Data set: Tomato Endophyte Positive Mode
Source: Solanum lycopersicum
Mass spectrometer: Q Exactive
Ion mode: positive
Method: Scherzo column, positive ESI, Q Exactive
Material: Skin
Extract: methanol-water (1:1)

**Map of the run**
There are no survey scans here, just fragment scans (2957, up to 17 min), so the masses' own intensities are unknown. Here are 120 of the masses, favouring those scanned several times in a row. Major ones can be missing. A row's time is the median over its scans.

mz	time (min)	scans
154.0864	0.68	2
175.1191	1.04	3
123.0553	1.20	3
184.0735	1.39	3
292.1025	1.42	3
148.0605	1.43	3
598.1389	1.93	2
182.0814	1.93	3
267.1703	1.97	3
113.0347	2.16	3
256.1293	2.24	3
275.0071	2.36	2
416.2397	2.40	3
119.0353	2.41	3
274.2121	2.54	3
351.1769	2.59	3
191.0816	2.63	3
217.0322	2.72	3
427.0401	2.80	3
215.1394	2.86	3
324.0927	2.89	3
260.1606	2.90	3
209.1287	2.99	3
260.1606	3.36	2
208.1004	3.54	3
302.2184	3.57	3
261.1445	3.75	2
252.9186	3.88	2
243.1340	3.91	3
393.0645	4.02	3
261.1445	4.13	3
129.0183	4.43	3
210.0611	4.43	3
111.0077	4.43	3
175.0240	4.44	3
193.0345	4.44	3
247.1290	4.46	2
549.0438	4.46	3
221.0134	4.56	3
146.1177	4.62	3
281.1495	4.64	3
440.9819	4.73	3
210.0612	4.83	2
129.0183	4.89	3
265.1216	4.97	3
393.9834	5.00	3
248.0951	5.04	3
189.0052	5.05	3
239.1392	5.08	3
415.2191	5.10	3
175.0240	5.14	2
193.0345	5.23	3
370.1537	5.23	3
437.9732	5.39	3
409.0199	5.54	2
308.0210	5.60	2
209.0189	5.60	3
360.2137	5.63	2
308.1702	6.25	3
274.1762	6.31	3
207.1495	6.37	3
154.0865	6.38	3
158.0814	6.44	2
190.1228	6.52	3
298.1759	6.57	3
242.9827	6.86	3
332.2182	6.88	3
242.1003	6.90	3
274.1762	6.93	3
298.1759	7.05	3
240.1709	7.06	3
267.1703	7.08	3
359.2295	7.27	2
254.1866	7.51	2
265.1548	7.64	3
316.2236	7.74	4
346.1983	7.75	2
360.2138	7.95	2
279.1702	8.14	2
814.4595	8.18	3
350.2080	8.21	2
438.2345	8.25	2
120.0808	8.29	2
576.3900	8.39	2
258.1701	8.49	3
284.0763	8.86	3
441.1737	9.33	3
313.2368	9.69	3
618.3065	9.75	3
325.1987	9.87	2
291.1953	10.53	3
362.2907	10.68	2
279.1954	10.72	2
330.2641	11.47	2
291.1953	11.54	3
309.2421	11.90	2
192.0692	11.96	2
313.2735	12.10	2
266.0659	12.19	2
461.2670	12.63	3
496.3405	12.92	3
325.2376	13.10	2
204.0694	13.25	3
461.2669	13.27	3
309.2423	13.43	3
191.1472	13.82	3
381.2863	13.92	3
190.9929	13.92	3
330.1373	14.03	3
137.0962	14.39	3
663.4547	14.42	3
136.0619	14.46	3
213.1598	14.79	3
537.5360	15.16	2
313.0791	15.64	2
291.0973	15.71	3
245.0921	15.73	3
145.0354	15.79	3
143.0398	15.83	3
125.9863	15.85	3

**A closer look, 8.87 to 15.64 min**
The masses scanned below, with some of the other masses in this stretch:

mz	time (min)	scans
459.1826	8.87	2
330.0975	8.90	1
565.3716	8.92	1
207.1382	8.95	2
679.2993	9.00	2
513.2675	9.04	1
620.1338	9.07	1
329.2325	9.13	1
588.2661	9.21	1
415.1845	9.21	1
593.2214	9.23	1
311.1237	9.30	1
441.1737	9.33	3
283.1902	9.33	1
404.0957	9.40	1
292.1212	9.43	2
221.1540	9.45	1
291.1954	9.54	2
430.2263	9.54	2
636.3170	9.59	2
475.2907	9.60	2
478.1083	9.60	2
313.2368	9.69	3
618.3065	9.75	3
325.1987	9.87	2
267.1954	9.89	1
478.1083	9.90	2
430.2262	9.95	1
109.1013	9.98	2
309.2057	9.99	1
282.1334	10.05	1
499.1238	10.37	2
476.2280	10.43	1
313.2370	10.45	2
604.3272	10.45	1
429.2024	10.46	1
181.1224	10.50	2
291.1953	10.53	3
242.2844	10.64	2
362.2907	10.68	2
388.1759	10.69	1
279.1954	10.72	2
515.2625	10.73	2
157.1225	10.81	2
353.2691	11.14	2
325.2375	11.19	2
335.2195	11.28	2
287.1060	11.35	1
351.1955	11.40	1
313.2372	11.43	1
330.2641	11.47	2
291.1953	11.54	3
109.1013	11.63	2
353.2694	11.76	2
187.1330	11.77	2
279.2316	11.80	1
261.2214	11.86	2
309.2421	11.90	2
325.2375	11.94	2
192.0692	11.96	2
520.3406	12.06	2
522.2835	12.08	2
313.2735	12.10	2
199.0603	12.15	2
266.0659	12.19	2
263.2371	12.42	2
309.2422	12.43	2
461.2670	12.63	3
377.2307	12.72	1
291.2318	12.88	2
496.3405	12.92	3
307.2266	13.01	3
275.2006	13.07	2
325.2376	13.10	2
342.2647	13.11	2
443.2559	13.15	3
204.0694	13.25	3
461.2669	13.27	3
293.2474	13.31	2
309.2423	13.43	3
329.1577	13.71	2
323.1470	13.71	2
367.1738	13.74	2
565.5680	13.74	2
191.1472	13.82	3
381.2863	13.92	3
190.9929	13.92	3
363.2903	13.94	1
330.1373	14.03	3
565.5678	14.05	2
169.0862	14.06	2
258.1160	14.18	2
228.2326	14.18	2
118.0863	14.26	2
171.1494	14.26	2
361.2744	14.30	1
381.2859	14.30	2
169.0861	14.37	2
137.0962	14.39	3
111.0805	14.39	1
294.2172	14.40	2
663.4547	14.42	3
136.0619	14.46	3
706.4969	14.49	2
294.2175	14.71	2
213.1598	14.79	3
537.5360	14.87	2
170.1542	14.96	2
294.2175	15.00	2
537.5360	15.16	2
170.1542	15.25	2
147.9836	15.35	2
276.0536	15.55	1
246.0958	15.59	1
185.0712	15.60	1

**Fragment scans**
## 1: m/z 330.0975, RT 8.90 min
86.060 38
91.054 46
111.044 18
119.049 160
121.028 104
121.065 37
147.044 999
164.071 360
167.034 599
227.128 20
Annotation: C17H16NO6+; most likely C17H15NO6 as [M+H]+. No structure assigned.
Structure candidates for C17H15NO6 [M+H]+, most likely first: O=C(C=Cc1ccc(O)cc1)NC(C(=O)O)c1ccc(O)c(O)c1 (in silico), p=18%; other, p=82%
Peak assignments: 91.054: C7H7+; 119.049: C8H7O+; 121.028: C7H5O2+; 147.044: C9H7O2+ (C8H9NO4 lost); 164.071: C9H10NO2+ (C8H6O4 lost); 167.034: C8H7O4+ (C9H9NO2 lost)

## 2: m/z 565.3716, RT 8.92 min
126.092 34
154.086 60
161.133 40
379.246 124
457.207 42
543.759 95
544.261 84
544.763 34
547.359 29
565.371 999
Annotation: Low-mass fragments fit 161.133 C12H17+, 154.086 C8H12NO2+, 126.092 C7H12NO+.

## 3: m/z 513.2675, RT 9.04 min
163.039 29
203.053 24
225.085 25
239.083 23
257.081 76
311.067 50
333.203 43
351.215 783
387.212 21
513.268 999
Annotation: C24H42NaO10+; most likely C24H42O10 as [M+Na]+. No structure assigned.
Structure candidates for C24H42O10 [M+Na]+, most likely first: Gliomasolide B, CCCCCC1CCCCCC(OC2OC(CO)C(O)C(O)C2O)CC(O)C(O)C=CC(=O)O1, p=28%; other, p=72%
Peak assignments: 257.081: C15H13O4+; 333.203: C18H30NaO4+ (C6H12O6 lost); 351.215: C18H32NaO5+ (C6H10O5 lost); 513.268: C24H42NaO10+ precursor

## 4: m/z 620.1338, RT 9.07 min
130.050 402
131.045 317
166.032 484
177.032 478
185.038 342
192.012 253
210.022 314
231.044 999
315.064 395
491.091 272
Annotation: Precursor loses C5H7NO3 to 491.091. Low-mass fragments fit 130.050 C5H8NO3+. Candidate ion formulas, none certain: C30H26N3O10S+ 0.10.

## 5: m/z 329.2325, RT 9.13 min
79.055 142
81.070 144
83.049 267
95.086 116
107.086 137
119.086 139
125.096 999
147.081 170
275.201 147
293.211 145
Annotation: Composition C18H33O5+; not identified further.
Peak assignments: 79.055: C6H7+; 81.070: C6H9+; 83.049: C5H7O+; 95.086: C7H11+; 107.086: C8H11+; 119.086: C9H11+; 125.096: C8H13O+; 147.081: C10H11O+; 275.201: C18H27O2+ (3 H2O lost); 293.211: C18H29O3+ (2 H2O lost)

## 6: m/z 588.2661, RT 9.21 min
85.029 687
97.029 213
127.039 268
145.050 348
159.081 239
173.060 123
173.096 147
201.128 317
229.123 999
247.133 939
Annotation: C27H42NO13+; most likely C27H38O13 as [M+NH4]+. No structure assigned.
Peak assignments: 85.029: C4H5O2+; 97.029: C5H5O2+; 127.039: C6H7O3+; 145.050: C6H9O4+; 159.081: C11H11O+; 173.060: C11H9O2+; 173.096: C12H13O+; 201.128: C14H17O+; 229.123: C15H17O2+; 247.133: C15H19O3+

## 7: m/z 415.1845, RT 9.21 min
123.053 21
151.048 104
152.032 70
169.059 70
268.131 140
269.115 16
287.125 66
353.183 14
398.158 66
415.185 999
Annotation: C20H28N2NaO6+; most likely C20H28N2O6 as [M+Na]+. No structure assigned.
Structure candidates for C20H28N2O6 [M+Na]+, most likely first: CC(C=CC1(O)C(C)=CC(=O)CC1(C)C)=CC(=O)NC(CCC(N)=O)C(=O)O, p=45%; other, p=55%
Peak assignments: 123.053: C4H8N2NaO+; 151.048: C5H8N2NaO2+; 152.032: C5H7NNaO3+; 169.059: C5H10N2NaO3+; 268.131: C15H19NNaO2+ (C5H9NO4 lost); 353.183: C19H26N2NaO3+ (CH2O3 lost); 398.158: C20H25NNaO6+ (NH3 lost); 415.185: C20H28N2NaO6+ precursor

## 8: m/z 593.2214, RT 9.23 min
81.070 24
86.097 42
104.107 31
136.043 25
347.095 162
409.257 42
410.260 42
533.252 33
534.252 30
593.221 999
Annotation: Appears at about the same time as scan 6, and the two masses fit one molecule, C27H38O13, as [M+NH4]+ there and [M+Na]+ here. From this scan alone: Low-mass fragments fit 104.107 C5H14NO+, 86.097 C5H12N+, 81.070 C6H9+. Often a marker: 104.107 (choline), 86.097 (leucine or isoleucine immonium); isomers are possible.

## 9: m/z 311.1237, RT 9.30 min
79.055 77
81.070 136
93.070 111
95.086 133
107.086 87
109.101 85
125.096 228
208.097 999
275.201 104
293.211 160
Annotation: Low-mass fragments fit 125.096 C8H13O+, 109.101 C8H13+, 107.086 C8H11+, 95.086 C7H11+, 93.070 C7H9+, 81.070 C6H9+, 79.055 C6H7+. Candidate ion formulas, none certain: C14H19N2O6+ 0.41.

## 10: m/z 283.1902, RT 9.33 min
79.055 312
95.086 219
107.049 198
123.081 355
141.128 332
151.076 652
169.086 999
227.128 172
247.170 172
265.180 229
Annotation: C16H27O4+; most likely C16H26O4 as [M+H]+. No structure assigned.
Peak assignments: 79.055: C6H7+; 95.086: C7H11+ (C9H16O4 lost); 107.049: C7H7O+ (C9H20O3 lost); 123.081: C8H11O+ (C8H16O3 lost); 141.128: C9H17O+ (C7H10O3 lost); 151.076: C9H11O2+ (C7H16O2 lost); 169.086: C9H13O3+ (C7H14O lost); 227.128: C12H19O4+ (C4H8 lost); 247.170: C16H23O2+ (2 H2O lost); 265.180: C16H25O3+ (H2O lost)

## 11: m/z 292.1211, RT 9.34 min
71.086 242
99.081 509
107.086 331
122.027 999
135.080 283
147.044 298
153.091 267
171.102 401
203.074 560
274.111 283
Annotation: C12H22NO5S+; most likely C12H21NO5S as [M+H]+. No structure assigned. Class: Carboxylic acids and derivatives.
Peak assignments: 71.086: C5H11+; 99.081: C6H11O+ (C6H11NO4S lost); 107.086: C8H11+ (C4H11NO5S lost); 122.027: C3H8NO2S+ (C9H14O3 lost); 135.080: C9H11O+; 147.044: C9H7O2+; 153.091: C9H13O2+ (C3H9NO3S lost); 171.102: C9H15O3+ (C3H7NO2S lost); 203.074: C9H15O3S+ (C3H7NO2 lost); 274.111: C12H20NO4S+ (H2O lost)

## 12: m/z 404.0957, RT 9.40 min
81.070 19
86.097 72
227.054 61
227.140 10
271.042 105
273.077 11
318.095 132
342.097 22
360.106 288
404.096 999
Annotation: C17H19NNaO9+; most likely C17H19NO9 as [M+Na]+. No structure assigned. Class: Organooxygen compounds.
Peak assignments: 81.070: C6H9+; 86.097: C5H12N+; 227.054: C8H12NaO6+ (C9H7NO3 lost); 271.042: C9H12NaO8+ (C8H7NO lost); 318.095: C14H17NNaO6+ (C3H2O3 lost); 342.097: C16H17NNaO6+ (CH2O3 lost); 360.106: C16H19NNaO7+ (CO2 lost); 404.096: C17H19NNaO9+ precursor

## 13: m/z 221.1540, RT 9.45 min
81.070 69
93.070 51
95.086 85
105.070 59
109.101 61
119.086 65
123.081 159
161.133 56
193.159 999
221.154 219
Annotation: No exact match. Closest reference: Safranal, CC1=C(C=O)C(C)(C)CC=C1 ([M+H]+ 151.1117), shifted by +70.0419 (+C4H6O). Likely C14H20O2, observed as [M+H]+. The formula is firmer than the structure.
Peak assignments: 81.070: C6H9+ (C8H12O2 lost); 93.070: C7H9+ (C7H12O2 lost); 95.086: C7H11+ (C7H10O2 lost); 105.070: C8H9+ (C6H12O2 lost); 109.101: C8H13+ (C6H8O2 lost); 123.081: C8H11O+ (C6H10O lost); 193.159: C13H21O+ (CO lost); 221.154: C14H21O2+ precursor

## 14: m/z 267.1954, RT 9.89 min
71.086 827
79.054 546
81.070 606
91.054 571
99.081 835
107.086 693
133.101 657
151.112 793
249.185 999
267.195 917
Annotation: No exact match. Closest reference: FA 18:3;O2 ([M+H-H2O]+ 293.2111), shifted by -26.0157 (-C2H2). Ion formula C16H27O3+. The scaffold is a hypothesis.
Peak assignments: 71.086: C5H11+ (C11H16O3 lost); 79.054: C6H7+ (C10H20O3 lost); 81.070: C6H9+ (C10H18O3 lost); 91.054: C7H7+ (C9H20O3 lost); 99.081: C6H11O+ (C10H16O2 lost); 107.086: C8H11+ (C8H16O3 lost); 133.101: C10H13+ (C6H14O3 lost); 151.112: C10H15O+ (C6H12O2 lost); 249.185: C16H25O2+ (H2O lost); 267.195: C16H27O3+ precursor

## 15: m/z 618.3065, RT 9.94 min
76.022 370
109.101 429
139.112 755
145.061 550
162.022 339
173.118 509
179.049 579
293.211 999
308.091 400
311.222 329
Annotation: Best ion formula, uncertain: C28H48N3O10S+. Class: Carboxylic acids and derivatives.
Peak assignments: 76.022: C2H6NS+; 109.101: C8H13+; 139.112: C9H15O+; 145.061: C5H9N2O3+; 162.022: C5H8NO3S+; 173.118: C9H17O3+; 293.211: C18H29O3+; 311.222: C18H31O4+

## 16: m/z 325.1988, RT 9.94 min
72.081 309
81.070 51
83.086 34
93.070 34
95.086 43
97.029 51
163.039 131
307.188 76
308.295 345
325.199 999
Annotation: Composition C16H30NaO5+; not identified further. This scan alone may not settle the call.

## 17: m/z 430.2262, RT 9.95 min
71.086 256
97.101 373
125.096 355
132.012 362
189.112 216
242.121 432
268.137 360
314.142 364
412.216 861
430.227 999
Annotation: C21H36NO6S+; most likely C21H35NO6S as [M+H]+. No structure assigned.
Peak assignments: 71.086: C5H11+; 97.101: C7H13+; 125.096: C8H13O+; 132.012: C4H6NO2S+; 189.112: C9H17O4+; 242.121: C12H20NO2S+ (C9H16O4 lost); 268.137: C14H22NO2S+ (C7H14O4 lost); 314.142: C15H24NO4S+ (C6H12O2 lost); 412.216: C21H34NO5S+ (H2O lost); 430.227: C21H36NO6S+ precursor

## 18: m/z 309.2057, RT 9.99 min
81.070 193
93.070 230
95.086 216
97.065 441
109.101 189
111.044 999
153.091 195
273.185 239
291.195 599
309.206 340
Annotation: Tentatively the lipid FA 18:4;O2 (C18H28O4, [M+H]+).
Peak assignments: 81.070: C6H9+; 93.070: C7H9+; 95.086: C7H11+; 97.065: C6H9O+; 109.101: C8H13+; 111.044: C6H7O2+ (C12H22O2 lost); 153.091: C9H13O2+ (C9H16O2 lost); 273.185: C18H25O2+ (2 H2O lost); 291.195: C18H27O3+ (H2O lost); 309.206: C18H29O4+ precursor

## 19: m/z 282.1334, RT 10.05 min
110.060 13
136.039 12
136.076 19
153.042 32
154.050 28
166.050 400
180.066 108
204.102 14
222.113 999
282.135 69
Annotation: Best ion formula, uncertain: C14H20NO5+. Class: Carboxylic acids and derivatives.
Peak assignments: 166.050: C8H8NO3+ (C6H12O2 lost); 180.066: C9H10NO3+ (C5H10O2 lost); 222.113: C12H16NO3+ (C2H4O2 lost); 282.135: C14H20NO5+ precursor

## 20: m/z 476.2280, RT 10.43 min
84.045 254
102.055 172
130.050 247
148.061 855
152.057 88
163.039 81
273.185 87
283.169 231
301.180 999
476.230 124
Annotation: Composition C25H34NO8+; not identified further.
Peak assignments: 84.045: C4H6NO+; 102.055: C4H8NO2+; 130.050: C5H8NO3+; 148.061: C5H10NO4+; 163.039: C9H7O3+; 273.185: C18H25O2+; 283.169: C19H23O2+ (C6H11NO6 lost); 301.180: C19H25O3+ (C6H9NO5 lost); 476.230: C25H34NO8+ precursor

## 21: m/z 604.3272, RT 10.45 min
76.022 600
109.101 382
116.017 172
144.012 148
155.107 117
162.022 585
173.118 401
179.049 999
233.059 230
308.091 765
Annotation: Best ion formula, uncertain: C28H50N3O9S+. Class: Carboxylic acids and derivatives.
Peak assignments: 76.022: C2H6NS+; 109.101: C8H13+; 116.017: C4H6NOS+; 144.012: C5H6NO2S+; 155.107: C9H15O2+; 162.022: C5H8NO3S+; 173.118: C9H17O3+

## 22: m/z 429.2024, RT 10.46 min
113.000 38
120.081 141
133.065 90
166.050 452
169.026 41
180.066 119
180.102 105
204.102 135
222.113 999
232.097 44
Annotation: C23H29N2O6+; most likely C23H28N2O6 as [M+H]+. No structure assigned. Class: Carboxylic acids and derivatives.
Peak assignments: 120.081: C8H10N+; 133.065: C9H9O+; 166.050: C8H8NO3+; 180.066: C9H10NO3+; 180.102: C10H14NO2+; 204.102: C12H14NO2+; 222.113: C12H16NO3+; 232.097: C13H14NO3+ (C10H15NO3 lost)

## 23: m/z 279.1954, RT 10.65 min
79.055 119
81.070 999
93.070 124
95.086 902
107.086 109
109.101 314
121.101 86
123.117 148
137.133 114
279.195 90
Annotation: Composition C17H27O3+; not identified further.
Peak assignments: 79.055: C6H7+; 81.070: C6H9+ (C11H18O3 lost); 93.070: C7H9+ (C10H18O3 lost); 95.086: C7H11+ (C10H16O3 lost); 107.086: C8H11+ (C9H16O3 lost); 109.101: C8H13+ (C9H14O3 lost); 121.101: C9H13+ (C8H14O3 lost); 123.117: C9H15+ (C8H12O3 lost); 137.133: C10H17+ (C7H10O3 lost); 279.195: C17H27O3+ precursor

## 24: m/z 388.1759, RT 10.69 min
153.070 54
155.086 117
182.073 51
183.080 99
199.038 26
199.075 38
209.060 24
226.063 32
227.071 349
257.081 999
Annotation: Composition C21H26NO6+; not identified further.
Peak assignments: 153.070: C12H9+; 155.086: C12H11+; 183.080: C13H11O+; 227.071: C14H11O3+ (C7H15NO3 lost); 257.081: C15H13O4+ (C6H13NO2 lost)

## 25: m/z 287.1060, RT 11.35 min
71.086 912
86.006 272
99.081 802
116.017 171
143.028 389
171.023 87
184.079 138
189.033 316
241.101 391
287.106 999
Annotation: C12H19N2O4S+; most likely C12H18N2O4S as [M+H]+. No structure assigned.
Structure candidates for C12H18N2O4S [M+H]+, most likely first: CCCCCC(=O)C1=NC(C(=O)NCC(=O)O)CS1 (in silico), p=12%; other, p=88%
Peak assignments: 71.086: C5H11+; 86.006: C3H4NS+; 99.081: C6H11O+ (C6H8N2O3S lost); 116.017: C4H6NOS+ (C8H13NO3 lost); 143.028: C5H7N2OS+ (C7H12O3 lost); 171.023: C6H7N2O2S+ (C6H12O2 lost); 184.079: C9H14NOS+ (C3H5NO3 lost); 189.033: C6H9N2O3S+ (C6H10O lost); 241.101: C11H17N2O2S+ (CH2O2 lost); 287.106: C12H19N2O4S+ precursor

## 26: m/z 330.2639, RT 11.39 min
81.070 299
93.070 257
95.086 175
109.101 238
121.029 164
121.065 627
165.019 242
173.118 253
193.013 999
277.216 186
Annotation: C18H36NO4+; most likely C18H32O4 as [M+NH4]+. No structure assigned.
Peak assignments: 81.070: C6H9+; 93.070: C7H9+; 95.086: C7H11+; 109.101: C8H13+; 121.029: C7H5O2+; 121.065: C8H9O+; 173.118: C9H17O3+ (C9H19NO lost); 277.216: C18H29O2+ (2 H2O + NH3 lost)

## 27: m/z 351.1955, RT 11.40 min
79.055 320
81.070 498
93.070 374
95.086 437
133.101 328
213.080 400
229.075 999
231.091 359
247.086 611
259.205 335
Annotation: Low-mass fragments fit 133.101 C10H13+, 95.086 C7H11+, 93.070 C7H9+, 81.070 C6H9+, 79.055 C6H7+.

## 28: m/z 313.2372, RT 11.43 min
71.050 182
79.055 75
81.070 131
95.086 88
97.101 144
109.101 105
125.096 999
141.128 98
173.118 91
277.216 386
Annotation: Comes out with scan 26, and together they fit one molecule, C18H32O4, as [M+NH4]+ there and [M+H]+ here. Tentatively the lipid FA 18:2;O2 (C18H32O4, [M+H]+).
Peak assignments: 71.050: C4H7O+; 79.055: C6H7+; 81.070: C6H9+; 95.086: C7H11+; 97.101: C7H13+; 109.101: C8H13+; 125.096: C8H13O+ (C10H20O3 lost); 141.128: C9H17O+ (C9H16O3 lost); 173.118: C9H17O3+ (C9H16O lost); 277.216: C18H29O2+ (2 H2O lost)

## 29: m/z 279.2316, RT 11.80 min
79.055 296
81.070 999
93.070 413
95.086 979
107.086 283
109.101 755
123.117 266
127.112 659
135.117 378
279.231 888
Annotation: Level 3: C18H30O2 | [M+H]+ | FA 18:3 or isomer. Compound class: fatty acid.
Peak assignments: 79.055: C6H7+; 81.070: C6H9+ (C12H22O2 lost); 93.070: C7H9+ (C11H22O2 lost); 95.086: C7H11+ (C11H20O2 lost); 107.086: C8H11+ (C10H20O2 lost); 109.101: C8H13+ (C10H18O2 lost); 123.117: C9H15+ (C9H16O2 lost); 135.117: C10H15+ (C8H16O2 lost); 279.231: C18H31O2+ precursor

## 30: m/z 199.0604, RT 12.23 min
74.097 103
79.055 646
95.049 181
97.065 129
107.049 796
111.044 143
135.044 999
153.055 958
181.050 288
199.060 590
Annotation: C9H11O5+; most likely C9H10O5 as [M+H]+. No structure assigned.
Structure candidates for C9H10O5 [M+H]+, most likely first: Salvianic acid A, O=C(O)C(O)Cc1ccc(O)c(O)c1, p=6%; O=C1OC2OC3OC(O)C4CC1C2C34, p=6%; other, p=88%
Peak assignments: 79.055: C6H7+ (C3H4O5 lost); 95.049: C6H7O+ (C3H4O4 lost); 97.065: C6H9O+ (C3H2O4 lost); 107.049: C7H7O+ (C2H4O4 lost); 111.044: C6H7O2+ (C3H4O3 lost); 135.044: C8H7O2+ (CH2O2 + H2O lost); 153.055: C8H9O3+ (CH2O2 lost); 181.050: C9H9O4+ (H2O lost); 199.060: C9H11O5+ precursor

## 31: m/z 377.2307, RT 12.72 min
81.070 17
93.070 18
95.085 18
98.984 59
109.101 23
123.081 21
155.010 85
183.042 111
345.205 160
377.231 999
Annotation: C20H34NaO5+; most likely C20H34O5 as [M+Na]+. No structure assigned.
Peak assignments: 81.070: C6H9+; 93.070: C7H9+; 95.085: C7H11+; 109.101: C8H13+; 123.081: C8H11O+; 345.205: C19H30NaO4+ (CH4O lost); 377.231: C20H34NaO5+ precursor

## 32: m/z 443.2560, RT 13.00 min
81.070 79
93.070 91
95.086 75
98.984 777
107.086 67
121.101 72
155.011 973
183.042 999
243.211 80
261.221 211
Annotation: Composition C23H40O6P+; not identified further. This ion alone may not settle the call.
Peak assignments: 81.070: C6H9+; 93.070: C7H9+; 95.086: C7H11+; 98.984: H4O4P+; 107.086: C8H11+; 121.101: C9H13+; 155.011: C3H8O5P+; 183.042: C5H12O5P+; 243.211: C18H27+; 261.221: C18H29O+ (C5H11O5P lost)

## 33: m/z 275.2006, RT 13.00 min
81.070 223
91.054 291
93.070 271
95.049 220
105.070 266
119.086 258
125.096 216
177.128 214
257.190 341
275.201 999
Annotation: Composition C18H27O2+; not identified further. Class: Fatty Acyls.
Peak assignments: 81.070: C6H9+ (C12H18O2 lost); 91.054: C7H7+ (C11H20O2 lost); 93.070: C7H9+ (C11H18O2 lost); 95.049: C6H7O+ (C12H20O lost); 105.070: C8H9+ (C10H18O2 lost); 119.086: C9H11+ (C9H16O2 lost); 125.096: C8H13O+ (C10H14O lost); 177.128: C12H17O+ (C6H10O lost); 257.190: C18H25O+ (H2O lost); 275.201: C18H27O2+ precursor

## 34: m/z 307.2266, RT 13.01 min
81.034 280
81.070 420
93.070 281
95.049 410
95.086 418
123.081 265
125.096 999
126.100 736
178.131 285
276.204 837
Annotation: C19H31O3+; most likely C19H30O3 as [M+H]+. No structure assigned.
Peak assignments: 81.034: C5H5O+; 81.070: C6H9+; 93.070: C7H9+; 95.049: C6H7O+; 95.086: C7H11+; 123.081: C8H11O+ (C11H20O2 lost); 125.096: C8H13O+ (C11H18O2 lost)

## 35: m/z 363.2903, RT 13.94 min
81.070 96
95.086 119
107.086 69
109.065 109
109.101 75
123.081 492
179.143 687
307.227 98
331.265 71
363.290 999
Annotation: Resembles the [M+H]+ spectrum of FA 20:3 (m/z 307.2632); the precursor differs by +C3H4O. That gives C23H38O3 ([M+H]+). The link is tentative.
Peak assignments: 81.070: C6H9+; 95.086: C7H11+; 107.086: C8H11+; 109.101: C8H13+; 123.081: C8H11O+; 179.143: C12H19O+ (C11H20O2 lost); 307.227: C19H31O3+ (C4H8 lost); 363.290: C23H39O3+ precursor

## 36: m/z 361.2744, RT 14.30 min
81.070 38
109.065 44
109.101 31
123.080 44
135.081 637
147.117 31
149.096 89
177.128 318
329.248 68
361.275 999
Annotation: Composition C23H37O3+; not identified further.
Peak assignments: 81.070: C6H9+; 109.065: C7H9O+; 109.101: C8H13+; 123.080: C8H11O+; 135.081: C9H11O+; 147.117: C11H15+; 149.096: C10H13O+; 177.128: C12H17O+ (C11H20O2 lost); 329.248: C22H33O2+ (CH4O lost); 361.275: C23H37O3+ precursor

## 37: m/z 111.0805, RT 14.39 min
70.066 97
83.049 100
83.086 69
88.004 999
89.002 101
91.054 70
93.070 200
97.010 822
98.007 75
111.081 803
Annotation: Best ion formula, uncertain: C7H11O+. Possibly formed in the source.

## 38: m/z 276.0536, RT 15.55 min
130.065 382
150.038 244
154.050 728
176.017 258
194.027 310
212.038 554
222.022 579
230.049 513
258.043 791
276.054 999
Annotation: C10H14NO6S+; most likely C10H13NO6S as [M+H]+. No structure assigned. Class: Carboxylic acids and derivatives.
Peak assignments: 130.065: C9H8N+; 150.038: C8H8NS+ (C2H6O6 lost); 154.050: C7H8NO3+ (C3H6O3S lost); 176.017: C9H6NOS+; 194.027: C9H8NO2S+; 212.038: C9H10NO3S+ (CH2O2 + H2O lost); 222.022: C10H8NO3S+ (3 H2O lost); 230.049: C9H12NO4S+ (CH2O2 lost); 258.043: C10H12NO5S+ (H2O lost); 276.054: C10H14NO6S+ precursor

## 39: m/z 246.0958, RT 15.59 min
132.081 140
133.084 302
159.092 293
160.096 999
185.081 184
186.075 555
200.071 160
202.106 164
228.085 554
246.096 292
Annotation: Best ion formula, uncertain: C13H13N2O3+. What was isolated is the M+1 isotope of that ion.

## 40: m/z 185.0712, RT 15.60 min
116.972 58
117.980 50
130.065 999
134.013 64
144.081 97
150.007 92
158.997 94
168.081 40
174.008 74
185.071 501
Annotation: C11H9N2O+; most likely C11H8N2O as [M+H]+. No structure assigned.
Peak assignments: 130.065: C9H8N+ (C2HNO lost); 185.071: C11H9N2O+ precursor

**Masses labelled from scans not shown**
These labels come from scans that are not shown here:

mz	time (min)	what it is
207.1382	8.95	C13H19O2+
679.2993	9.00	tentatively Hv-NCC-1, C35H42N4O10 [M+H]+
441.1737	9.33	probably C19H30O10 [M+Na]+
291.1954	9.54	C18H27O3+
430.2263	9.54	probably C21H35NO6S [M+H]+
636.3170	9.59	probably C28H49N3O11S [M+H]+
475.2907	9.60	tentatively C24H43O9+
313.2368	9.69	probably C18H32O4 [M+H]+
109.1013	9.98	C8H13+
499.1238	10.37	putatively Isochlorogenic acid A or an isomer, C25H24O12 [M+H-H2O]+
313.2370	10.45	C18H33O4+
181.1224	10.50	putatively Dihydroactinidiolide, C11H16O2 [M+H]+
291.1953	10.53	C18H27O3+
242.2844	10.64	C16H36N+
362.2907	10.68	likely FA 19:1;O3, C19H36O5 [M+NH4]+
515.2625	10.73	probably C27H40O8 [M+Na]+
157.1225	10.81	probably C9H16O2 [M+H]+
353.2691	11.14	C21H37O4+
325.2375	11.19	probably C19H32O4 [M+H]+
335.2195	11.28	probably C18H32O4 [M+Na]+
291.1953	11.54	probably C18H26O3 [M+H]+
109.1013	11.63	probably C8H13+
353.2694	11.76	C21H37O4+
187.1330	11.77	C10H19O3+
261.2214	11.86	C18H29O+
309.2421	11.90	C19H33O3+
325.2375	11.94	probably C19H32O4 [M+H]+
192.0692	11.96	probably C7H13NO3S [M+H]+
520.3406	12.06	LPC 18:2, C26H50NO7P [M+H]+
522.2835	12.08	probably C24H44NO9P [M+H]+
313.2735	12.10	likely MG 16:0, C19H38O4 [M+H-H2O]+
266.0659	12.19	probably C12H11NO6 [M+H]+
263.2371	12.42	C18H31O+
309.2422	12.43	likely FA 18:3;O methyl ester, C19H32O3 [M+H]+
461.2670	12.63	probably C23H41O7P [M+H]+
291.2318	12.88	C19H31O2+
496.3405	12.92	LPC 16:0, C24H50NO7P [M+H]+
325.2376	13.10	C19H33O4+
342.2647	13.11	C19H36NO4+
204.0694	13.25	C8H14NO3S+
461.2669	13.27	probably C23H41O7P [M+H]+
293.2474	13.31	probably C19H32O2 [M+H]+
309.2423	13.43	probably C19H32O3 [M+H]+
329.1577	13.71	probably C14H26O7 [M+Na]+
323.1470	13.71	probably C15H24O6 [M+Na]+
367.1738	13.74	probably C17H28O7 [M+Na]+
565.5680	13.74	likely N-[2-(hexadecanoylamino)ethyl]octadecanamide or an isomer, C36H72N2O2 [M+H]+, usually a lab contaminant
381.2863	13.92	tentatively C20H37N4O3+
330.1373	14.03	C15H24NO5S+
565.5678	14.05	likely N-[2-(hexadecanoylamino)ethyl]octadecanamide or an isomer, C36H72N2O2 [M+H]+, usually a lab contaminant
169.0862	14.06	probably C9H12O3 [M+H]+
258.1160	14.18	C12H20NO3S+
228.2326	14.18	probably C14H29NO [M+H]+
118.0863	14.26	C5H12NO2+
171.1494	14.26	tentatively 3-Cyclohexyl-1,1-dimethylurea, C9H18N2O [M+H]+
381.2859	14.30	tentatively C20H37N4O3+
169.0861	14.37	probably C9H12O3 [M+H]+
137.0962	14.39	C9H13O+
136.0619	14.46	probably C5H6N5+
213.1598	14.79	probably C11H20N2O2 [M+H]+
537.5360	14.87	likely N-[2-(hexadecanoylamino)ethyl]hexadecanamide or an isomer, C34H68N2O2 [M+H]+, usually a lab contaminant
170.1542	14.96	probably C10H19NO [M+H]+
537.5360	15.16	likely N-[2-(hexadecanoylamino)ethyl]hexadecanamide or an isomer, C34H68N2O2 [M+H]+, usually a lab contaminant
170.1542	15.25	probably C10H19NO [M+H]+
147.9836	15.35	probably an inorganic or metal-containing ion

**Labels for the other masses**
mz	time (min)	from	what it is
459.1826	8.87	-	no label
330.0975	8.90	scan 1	probably C17H15NO6 [M+H]+
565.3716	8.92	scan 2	no label
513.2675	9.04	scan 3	probably C24H42O10 [M+Na]+
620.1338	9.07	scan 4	no label
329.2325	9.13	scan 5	C18H33O5+
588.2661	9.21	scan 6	probably C27H38O13 [M+NH4]+
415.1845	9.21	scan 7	probably C20H28N2O6 [M+Na]+
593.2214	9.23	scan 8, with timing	probably [M+Na]+ of the molecule that gives 588.2661 (C27H38O13)
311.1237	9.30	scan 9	no label
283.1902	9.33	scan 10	probably C16H26O4 [M+H]+
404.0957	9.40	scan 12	probably C17H19NO9 [M+Na]+
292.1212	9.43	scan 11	probably C12H21NO5S [M+H]+
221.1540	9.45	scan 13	probably C14H20O2 [M+H]+
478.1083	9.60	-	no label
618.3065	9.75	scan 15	tentatively C28H48N3O10S+
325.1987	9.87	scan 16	probably C16H30NaO5+
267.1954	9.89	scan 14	C16H27O3+
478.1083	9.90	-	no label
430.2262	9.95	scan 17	probably C21H35NO6S [M+H]+
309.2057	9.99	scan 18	tentatively FA 18:4;O2, C18H28O4 [M+H]+
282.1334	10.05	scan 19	tentatively C14H20NO5+
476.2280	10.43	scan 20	C25H34NO8+
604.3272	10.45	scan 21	tentatively C28H50N3O9S+
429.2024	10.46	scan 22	probably C23H28N2O6 [M+H]+
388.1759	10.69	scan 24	C21H26NO6+
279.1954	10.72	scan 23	C17H27O3+
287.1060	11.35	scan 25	probably C12H18N2O4S [M+H]+
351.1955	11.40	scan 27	no label
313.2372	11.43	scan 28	tentatively FA 18:2;O2, C18H32O4 [M+H]+
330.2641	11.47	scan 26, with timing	probably [M+NH4]+ of the molecule that gives 313.2372 (tentatively FA 18:2;O2)
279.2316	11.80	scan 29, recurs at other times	tentatively FA 18:3 or an isomer, C18H30O2 [M+H]+ (perhaps background, or a peak's tail)
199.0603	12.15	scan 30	probably C9H10O5 [M+H]+
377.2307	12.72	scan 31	probably C20H34O5 [M+Na]+
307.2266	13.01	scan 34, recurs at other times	probably C19H30O3 [M+H]+ (perhaps background, or a peak's tail)
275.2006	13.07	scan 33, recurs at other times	C18H27O2+ (perhaps background, or a peak's tail)
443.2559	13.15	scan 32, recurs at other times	probably C23H40O6P+ (perhaps background, or a peak's tail)
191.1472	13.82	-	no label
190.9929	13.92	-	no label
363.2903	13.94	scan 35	probably C23H38O3 [M+H]+
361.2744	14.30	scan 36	C23H37O3+
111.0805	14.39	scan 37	tentatively C7H11O+
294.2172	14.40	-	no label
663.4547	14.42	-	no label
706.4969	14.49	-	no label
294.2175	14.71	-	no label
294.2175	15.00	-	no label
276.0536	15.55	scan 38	probably C10H13NO6S [M+H]+
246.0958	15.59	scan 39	perhaps an isotope peak of C13H13N2O3+
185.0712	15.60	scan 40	probably C11H8N2O [M+H]+

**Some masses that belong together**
- At 9.21 min, 2 masses probably come from one molecule, C27H38O13: 588.2661 [M+NH4]+ and 593.2214 [M+Na]+.
- At 11.43 min, 2 masses probably come from one molecule, tentatively FA 18:2;O2 (C18H32O4): 313.2372 [M+H]+ and 330.2641 [M+NH4]+.